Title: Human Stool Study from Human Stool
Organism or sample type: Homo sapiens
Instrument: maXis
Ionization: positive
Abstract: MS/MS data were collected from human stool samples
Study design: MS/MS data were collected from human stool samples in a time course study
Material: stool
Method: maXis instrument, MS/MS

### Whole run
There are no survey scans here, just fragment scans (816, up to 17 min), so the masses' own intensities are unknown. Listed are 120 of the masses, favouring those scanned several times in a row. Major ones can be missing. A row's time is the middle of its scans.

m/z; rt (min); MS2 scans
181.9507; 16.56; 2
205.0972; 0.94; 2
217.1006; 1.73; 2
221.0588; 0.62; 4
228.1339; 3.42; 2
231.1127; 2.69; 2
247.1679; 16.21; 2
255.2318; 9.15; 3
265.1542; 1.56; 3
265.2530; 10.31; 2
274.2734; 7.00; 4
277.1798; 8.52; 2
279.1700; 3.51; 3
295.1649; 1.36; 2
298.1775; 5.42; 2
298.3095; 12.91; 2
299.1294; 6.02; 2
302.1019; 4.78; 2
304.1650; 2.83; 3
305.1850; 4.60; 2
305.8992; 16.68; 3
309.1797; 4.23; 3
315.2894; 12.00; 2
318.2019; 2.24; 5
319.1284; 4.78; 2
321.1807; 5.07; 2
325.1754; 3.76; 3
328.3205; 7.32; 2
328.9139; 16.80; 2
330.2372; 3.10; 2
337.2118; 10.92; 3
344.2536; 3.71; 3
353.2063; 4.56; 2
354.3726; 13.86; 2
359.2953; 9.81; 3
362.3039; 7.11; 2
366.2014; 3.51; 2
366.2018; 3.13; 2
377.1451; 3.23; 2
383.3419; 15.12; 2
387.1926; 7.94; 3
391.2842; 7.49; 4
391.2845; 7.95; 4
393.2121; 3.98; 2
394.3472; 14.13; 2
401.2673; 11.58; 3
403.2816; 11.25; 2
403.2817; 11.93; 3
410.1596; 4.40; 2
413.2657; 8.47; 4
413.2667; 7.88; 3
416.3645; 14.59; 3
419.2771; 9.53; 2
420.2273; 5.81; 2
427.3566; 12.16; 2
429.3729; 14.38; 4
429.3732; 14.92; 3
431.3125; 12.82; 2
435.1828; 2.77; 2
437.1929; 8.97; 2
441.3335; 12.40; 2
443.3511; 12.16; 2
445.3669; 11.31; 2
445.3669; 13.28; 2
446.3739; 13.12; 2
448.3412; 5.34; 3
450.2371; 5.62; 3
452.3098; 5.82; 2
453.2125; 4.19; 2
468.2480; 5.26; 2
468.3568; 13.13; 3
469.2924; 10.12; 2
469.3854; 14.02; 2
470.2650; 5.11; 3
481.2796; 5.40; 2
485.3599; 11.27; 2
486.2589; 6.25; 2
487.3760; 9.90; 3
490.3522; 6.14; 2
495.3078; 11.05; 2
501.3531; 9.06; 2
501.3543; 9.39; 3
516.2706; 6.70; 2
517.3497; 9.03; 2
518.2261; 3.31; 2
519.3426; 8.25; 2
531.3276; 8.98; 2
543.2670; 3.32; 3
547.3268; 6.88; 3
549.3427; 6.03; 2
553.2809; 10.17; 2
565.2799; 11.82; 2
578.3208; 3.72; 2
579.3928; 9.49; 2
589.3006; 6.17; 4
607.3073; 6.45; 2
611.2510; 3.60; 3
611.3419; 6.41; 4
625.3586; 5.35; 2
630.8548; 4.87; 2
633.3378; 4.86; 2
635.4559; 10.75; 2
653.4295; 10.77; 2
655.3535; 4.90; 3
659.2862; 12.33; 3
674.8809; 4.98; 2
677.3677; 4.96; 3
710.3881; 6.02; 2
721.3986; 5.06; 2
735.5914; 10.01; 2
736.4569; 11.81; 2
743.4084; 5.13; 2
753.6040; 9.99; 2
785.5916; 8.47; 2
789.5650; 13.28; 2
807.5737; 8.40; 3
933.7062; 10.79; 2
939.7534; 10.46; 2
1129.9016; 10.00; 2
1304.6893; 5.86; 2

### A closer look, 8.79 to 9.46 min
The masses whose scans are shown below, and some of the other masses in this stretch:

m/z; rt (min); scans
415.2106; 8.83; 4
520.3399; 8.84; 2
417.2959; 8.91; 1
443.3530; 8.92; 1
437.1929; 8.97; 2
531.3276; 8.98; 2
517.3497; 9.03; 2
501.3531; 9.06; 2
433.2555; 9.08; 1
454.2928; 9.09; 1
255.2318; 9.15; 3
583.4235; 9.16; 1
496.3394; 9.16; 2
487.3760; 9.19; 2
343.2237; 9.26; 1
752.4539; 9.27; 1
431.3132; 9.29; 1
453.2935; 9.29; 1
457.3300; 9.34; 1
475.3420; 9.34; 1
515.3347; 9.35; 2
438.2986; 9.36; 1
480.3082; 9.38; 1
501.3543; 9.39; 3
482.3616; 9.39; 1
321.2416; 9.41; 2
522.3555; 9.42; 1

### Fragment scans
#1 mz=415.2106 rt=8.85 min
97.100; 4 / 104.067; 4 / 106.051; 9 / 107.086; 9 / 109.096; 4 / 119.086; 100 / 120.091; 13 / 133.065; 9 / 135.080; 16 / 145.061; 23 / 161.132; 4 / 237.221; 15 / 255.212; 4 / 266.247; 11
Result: Ion C24H31O6+, likely [M+H]+ of C24H30O6; structure open. Confidence 0.80.
Assigned peaks: 107.086 C8H11+; 119.086 C9H11+; 133.065 C9H9O+; 135.080 C9H11O+; 255.212 C19H27+ (C5H4O6 lost)

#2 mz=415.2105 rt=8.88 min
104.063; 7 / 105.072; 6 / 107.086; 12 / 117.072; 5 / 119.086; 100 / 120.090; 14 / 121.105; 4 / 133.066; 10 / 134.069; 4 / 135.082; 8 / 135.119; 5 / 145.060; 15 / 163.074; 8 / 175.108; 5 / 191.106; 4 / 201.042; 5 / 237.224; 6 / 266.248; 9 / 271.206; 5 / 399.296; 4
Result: Ion C24H31O6+, likely [M+H]+ of C24H30O6; structure open. This scan alone may not settle the call. Confidence 0.75.
Assigned peaks: 107.086 C8H11+; 119.086 C9H11+; 133.066 C9H9O+; 191.106 C12H15O2+; 271.206 C19H27O+ (C5H4O5 lost)

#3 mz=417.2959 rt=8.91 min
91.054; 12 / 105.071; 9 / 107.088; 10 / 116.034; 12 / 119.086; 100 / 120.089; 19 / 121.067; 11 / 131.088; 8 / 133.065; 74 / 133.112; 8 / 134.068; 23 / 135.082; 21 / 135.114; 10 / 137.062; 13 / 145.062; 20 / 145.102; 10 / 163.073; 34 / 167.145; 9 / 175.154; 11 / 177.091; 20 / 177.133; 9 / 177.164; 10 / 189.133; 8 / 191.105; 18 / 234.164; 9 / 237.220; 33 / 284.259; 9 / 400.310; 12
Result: By mass alone: 145.102 C11H13+, 119.086 C9H11+, 116.034 C4H6NO3+, 105.071 C8H9+, 91.054 C7H7+. Formula: undetermined. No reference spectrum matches.

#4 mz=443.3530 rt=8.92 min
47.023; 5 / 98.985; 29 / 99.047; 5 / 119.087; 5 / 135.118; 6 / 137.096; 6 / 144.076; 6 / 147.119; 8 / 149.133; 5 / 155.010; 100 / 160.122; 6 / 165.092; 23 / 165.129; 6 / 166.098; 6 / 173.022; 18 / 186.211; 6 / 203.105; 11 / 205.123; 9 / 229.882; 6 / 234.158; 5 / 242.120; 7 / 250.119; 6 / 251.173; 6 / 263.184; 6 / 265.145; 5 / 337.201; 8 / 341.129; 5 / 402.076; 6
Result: By mass alone: 165.129 C11H17O+, 165.092 C10H13O2+, 149.133 C11H17+, 144.076 C5H10N3O2+, 135.118 C10H15+. Formula: undetermined. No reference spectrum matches.

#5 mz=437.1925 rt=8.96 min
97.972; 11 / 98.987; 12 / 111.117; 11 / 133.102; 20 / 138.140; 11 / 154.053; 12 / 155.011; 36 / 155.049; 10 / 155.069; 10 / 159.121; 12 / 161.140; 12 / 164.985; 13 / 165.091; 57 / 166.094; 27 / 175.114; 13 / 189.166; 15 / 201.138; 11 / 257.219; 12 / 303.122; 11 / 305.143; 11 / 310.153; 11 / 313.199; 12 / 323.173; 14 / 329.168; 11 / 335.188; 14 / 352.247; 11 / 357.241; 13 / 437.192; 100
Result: By mass alone: 161.140 C6H17N4O+, 133.102 C10H13+, 111.117 C8H15+. Formula: undetermined. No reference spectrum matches.

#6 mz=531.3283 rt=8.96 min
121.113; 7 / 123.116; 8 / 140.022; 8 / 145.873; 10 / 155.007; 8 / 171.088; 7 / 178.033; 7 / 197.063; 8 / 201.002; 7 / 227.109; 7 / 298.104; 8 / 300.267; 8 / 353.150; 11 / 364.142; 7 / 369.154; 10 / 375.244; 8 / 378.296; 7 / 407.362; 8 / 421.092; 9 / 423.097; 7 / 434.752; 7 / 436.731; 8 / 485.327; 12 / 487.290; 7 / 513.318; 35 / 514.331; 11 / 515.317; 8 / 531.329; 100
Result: Tentative composition C29H48NaO7+.

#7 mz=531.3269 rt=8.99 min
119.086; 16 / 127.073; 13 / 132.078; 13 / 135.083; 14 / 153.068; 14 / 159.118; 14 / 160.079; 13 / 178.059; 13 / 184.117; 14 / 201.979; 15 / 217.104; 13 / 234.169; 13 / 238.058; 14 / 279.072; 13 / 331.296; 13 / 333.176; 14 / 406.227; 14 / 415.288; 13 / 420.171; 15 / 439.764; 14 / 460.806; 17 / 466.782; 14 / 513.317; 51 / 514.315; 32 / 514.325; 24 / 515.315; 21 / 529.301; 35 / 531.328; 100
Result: Mass differences fit H2O to 513.317. By mass alone: 159.118 C12H15+, 119.086 C9H11+. Formula: undetermined. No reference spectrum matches.

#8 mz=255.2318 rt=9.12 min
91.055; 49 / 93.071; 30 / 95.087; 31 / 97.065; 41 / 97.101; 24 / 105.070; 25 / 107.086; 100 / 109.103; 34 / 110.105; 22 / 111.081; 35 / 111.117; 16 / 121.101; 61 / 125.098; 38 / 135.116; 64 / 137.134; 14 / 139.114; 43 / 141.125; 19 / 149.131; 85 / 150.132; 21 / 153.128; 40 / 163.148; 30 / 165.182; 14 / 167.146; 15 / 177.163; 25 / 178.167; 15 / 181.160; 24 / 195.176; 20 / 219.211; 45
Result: Ion formula C16H31O2+; adduct and structure open.

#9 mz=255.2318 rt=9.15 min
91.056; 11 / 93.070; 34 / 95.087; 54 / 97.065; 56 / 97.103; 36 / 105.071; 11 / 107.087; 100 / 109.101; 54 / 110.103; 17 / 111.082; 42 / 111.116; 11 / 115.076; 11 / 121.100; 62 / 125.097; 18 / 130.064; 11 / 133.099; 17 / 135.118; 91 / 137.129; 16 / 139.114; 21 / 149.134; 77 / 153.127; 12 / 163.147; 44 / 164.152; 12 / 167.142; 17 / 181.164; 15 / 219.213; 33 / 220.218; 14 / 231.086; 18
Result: Ion formula C16H31O2+; adduct and structure open. This scan alone may not settle the call.

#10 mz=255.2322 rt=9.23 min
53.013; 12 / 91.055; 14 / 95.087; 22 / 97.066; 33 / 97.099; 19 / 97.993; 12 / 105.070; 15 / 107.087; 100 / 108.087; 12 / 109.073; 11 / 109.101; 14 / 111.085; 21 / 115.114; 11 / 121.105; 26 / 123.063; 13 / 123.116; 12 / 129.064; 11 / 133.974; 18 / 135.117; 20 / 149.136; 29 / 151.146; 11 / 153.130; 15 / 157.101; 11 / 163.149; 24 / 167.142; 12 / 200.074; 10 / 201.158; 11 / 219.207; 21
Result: Ion formula C16H31O2+; adduct and structure open. Much of the strong signal is not assigned to this ion.

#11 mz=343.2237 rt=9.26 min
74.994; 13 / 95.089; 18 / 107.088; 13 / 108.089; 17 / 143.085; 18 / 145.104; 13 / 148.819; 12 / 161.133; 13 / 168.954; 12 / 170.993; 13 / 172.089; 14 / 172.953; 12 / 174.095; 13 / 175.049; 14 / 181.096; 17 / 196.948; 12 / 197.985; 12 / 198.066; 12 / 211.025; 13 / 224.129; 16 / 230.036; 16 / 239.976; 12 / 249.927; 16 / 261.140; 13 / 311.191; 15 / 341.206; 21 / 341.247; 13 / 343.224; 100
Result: Tentative composition C20H32NaO3+. Much of the strong signal is not assigned to this ion.

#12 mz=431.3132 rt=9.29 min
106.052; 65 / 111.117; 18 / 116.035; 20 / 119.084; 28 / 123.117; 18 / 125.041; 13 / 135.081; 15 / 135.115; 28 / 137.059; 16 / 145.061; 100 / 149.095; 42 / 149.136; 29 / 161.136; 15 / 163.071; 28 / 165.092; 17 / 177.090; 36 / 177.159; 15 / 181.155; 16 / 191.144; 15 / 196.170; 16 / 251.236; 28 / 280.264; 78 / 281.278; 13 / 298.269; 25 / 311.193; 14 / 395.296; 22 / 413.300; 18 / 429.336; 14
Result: Tentative composition C22H43N2O6+. This scan alone may not settle the call. Confidence 0.52.
Assigned peaks: 106.052 C6H6N2+•; 111.117 C8H15+; 116.035 C4H6NO3+; 123.117 C9H15+; 135.081 C9H11O+; 137.059 C8H9O2+; 145.061 C5H9N2O3+; 149.095 C10H13O+; 163.071 C5H11N2O4+; 165.092 C10H13O2+; 177.090 C11H13O2+; 177.159 C8H21N2O2+; 191.144 C13H19O+; 196.170 C12H22NO+; 251.236 C17H31O+ (C5H12N2O5 lost); 280.264 C18H34NO+ (C4H9NO5 lost); 413.300 C22H41N2O5+ (H2O lost)
Possible structures for C22H42N2O6 [M+H]+ (probability): N-3-hydroxy-13-methyl-hexadecanoyl glycyl-serine, CC(C)CCCCCCCCCCCC(O)CC(=O)NCC(=O)NC(CO)C(=O)O (0.28); other (0.72)

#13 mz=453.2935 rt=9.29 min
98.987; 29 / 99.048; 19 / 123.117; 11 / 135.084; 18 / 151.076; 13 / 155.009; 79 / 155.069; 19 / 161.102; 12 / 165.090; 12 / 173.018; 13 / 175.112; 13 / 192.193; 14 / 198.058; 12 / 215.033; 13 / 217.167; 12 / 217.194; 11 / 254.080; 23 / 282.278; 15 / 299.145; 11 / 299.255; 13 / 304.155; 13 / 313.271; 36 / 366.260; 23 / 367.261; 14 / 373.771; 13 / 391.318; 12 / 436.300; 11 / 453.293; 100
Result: Ion formula C22H42N2NaO6+; adduct and structure open. Another ion of the same compound would help confirm this.

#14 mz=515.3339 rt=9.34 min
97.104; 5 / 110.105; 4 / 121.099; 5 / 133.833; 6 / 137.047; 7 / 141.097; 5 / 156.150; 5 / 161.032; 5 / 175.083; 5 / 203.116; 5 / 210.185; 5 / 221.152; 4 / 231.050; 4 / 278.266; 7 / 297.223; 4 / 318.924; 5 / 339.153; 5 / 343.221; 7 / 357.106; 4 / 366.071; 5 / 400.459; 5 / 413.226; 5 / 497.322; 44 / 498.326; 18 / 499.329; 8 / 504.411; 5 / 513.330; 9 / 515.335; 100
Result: Tentative composition C29H48NaO6+.

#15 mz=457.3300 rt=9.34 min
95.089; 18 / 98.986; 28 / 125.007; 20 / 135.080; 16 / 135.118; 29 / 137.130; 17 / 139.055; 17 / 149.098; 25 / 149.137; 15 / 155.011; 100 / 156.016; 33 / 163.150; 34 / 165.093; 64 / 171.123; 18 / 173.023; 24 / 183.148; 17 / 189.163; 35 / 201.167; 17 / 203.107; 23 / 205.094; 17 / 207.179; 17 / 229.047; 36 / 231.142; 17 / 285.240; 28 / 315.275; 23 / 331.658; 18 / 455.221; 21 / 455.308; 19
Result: Tentative composition C29H45O4+. Much of the strong signal is not assigned to this ion.

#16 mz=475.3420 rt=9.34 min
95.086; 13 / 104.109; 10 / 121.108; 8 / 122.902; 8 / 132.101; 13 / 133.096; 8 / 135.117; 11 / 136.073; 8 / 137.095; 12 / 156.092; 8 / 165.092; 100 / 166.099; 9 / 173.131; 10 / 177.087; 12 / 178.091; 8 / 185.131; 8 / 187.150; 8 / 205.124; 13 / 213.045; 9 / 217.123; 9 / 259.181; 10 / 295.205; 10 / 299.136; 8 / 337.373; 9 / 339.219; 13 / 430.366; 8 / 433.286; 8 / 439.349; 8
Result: Tentative composition C29H47O5+. Confidence 0.79.
Assigned peaks: 95.086 C7H11+; 135.117 C10H15+; 165.092 C10H13O2+; 187.150 C14H19+; 217.123 C14H17O2+; 339.219 C19H31O5+ (C10H16 lost)

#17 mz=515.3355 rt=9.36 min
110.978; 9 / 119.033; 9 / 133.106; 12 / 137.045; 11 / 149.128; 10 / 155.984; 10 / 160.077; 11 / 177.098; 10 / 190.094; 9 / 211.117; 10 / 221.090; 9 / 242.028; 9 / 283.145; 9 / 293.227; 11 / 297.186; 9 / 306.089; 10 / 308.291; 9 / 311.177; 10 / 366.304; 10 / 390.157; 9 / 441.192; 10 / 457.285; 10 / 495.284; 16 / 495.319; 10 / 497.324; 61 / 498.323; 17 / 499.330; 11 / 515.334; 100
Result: Tentative composition C31H47O6+. This scan alone may not settle the call.

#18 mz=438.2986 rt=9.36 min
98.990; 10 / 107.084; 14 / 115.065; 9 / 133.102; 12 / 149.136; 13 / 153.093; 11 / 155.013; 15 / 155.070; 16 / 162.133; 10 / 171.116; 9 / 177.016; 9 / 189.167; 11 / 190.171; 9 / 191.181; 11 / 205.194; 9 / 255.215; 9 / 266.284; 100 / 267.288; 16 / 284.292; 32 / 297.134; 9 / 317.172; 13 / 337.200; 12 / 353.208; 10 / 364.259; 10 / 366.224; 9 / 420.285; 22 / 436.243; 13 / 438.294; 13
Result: Tentatively the lipid LPE O-16:1 (C21H44NO6P, [M+H]+). Confidence 0.64.
Assigned peaks: 133.102 C10H13+; 155.070 C8H11O3+; 171.116 C13H15+; 191.181 C14H23+; 205.194 C15H25+; 266.284 C18H36N+ (C3H9O6P lost); 353.208 C16H34O6P+ (C5H11N lost); 420.285 C21H43NO5P+ (H2O lost); 438.294 C21H45NO6P+ precursor

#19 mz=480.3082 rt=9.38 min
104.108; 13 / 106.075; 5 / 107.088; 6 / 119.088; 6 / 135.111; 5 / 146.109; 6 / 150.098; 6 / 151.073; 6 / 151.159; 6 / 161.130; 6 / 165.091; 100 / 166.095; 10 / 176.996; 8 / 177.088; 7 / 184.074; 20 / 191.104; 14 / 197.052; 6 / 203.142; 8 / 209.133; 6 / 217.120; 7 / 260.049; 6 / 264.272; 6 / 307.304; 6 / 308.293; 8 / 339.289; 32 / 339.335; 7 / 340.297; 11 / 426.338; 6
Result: Ion formula C23H47NO7P+; adduct and structure open. This scan alone may not settle the call. Confidence 0.96.
Assigned peaks: 165.091 C10H13O2+; 176.996 C5H6O5P+; 184.074 C5H15NO4P+; 209.133 C16H17+; 308.293 C20H38NO+ (C3H9O6P lost); 339.289 C21H39O3+ (C2H8NO4P lost)

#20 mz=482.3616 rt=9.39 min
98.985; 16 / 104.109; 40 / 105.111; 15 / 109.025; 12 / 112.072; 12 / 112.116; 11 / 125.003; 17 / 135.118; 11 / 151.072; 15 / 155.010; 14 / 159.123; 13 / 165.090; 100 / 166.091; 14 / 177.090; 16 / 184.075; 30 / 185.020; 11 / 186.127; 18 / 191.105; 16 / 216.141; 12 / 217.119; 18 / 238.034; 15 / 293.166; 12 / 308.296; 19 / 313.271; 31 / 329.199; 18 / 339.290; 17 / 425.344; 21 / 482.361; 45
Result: Tentative composition C24H53NO6P+. This scan alone may not settle the call.

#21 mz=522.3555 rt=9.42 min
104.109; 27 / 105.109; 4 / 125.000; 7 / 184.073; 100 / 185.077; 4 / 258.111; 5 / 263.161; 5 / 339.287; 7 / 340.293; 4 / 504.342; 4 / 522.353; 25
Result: Ion formula C26H53NO7P+; adduct and structure open. This scan alone may not settle the call. Confidence 0.96.
Assigned peaks: 125.000 C2H6O4P+; 184.073 C5H15NO4P+; 258.111 C8H21NO6P+; 504.342 C26H51NO6P+ (H2O lost); 522.353 C26H53NO7P+ precursor

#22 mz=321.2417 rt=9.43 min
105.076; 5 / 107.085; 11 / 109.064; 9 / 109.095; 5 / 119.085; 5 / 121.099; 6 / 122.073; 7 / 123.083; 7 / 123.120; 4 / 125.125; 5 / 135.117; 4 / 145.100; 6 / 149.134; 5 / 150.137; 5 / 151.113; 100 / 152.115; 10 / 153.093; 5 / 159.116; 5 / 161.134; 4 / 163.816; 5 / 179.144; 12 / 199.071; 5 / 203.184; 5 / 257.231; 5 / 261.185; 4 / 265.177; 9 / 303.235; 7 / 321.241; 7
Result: Ion C20H33O3+, likely [M+H]+ of C20H32O3; structure open. Confidence 0.72.
Assigned peaks: 107.085 C8H11+; 109.064 C7H9O+; 119.085 C9H11+; 135.117 C10H15+ (C10H18O3 lost); 151.113 C10H15O+ (C10H18O2 lost); 159.116 C12H15+ (C8H18O3 lost); 161.134 C12H17+ (C8H16O3 lost); 179.144 C12H19O+ (C8H14O2 lost); 261.185 C17H25O2+ (C3H8O lost); 321.241 C20H33O3+ precursor
Possible structures for C20H32O3 [M+H]+ (probability): CC(=O)CCC=C(CCC=C(C)CCC=C(C)C)COC(C)=O (0.06); other (0.94)

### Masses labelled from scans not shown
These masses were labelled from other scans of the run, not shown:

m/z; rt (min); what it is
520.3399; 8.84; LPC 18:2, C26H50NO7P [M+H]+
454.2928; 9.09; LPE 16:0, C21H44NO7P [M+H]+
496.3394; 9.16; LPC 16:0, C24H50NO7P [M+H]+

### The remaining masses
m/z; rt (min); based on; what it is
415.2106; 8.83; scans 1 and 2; probably C24H30O6 [M+H]+
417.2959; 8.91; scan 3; no label
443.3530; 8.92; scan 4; no label
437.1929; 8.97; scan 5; no label
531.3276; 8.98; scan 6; tentatively C29H48NaO7+
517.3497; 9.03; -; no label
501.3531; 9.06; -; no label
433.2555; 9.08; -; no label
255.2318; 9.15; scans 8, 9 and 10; probably C16H31O2+
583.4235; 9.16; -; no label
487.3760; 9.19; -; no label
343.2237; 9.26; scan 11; tentatively C20H32NaO3+ (the spectrum may be mixed)
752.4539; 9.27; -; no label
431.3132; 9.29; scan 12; tentatively C22H43N2O6+
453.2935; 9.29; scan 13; probably C22H42N2NaO6+
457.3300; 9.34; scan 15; tentatively C29H45O4+ (the spectrum may be mixed)
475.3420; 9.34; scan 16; tentatively C29H47O5+
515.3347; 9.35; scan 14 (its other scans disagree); tentatively C29H48NaO6+
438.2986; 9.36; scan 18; tentatively LPE O-16:1, C21H44NO6P [M+H]+
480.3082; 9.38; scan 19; probably C23H47NO7P+
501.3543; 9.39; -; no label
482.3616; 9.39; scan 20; tentatively C24H53NO6P+
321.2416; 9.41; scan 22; probably C20H32O3 [M+H]+
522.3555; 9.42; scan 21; probably C26H53NO7P+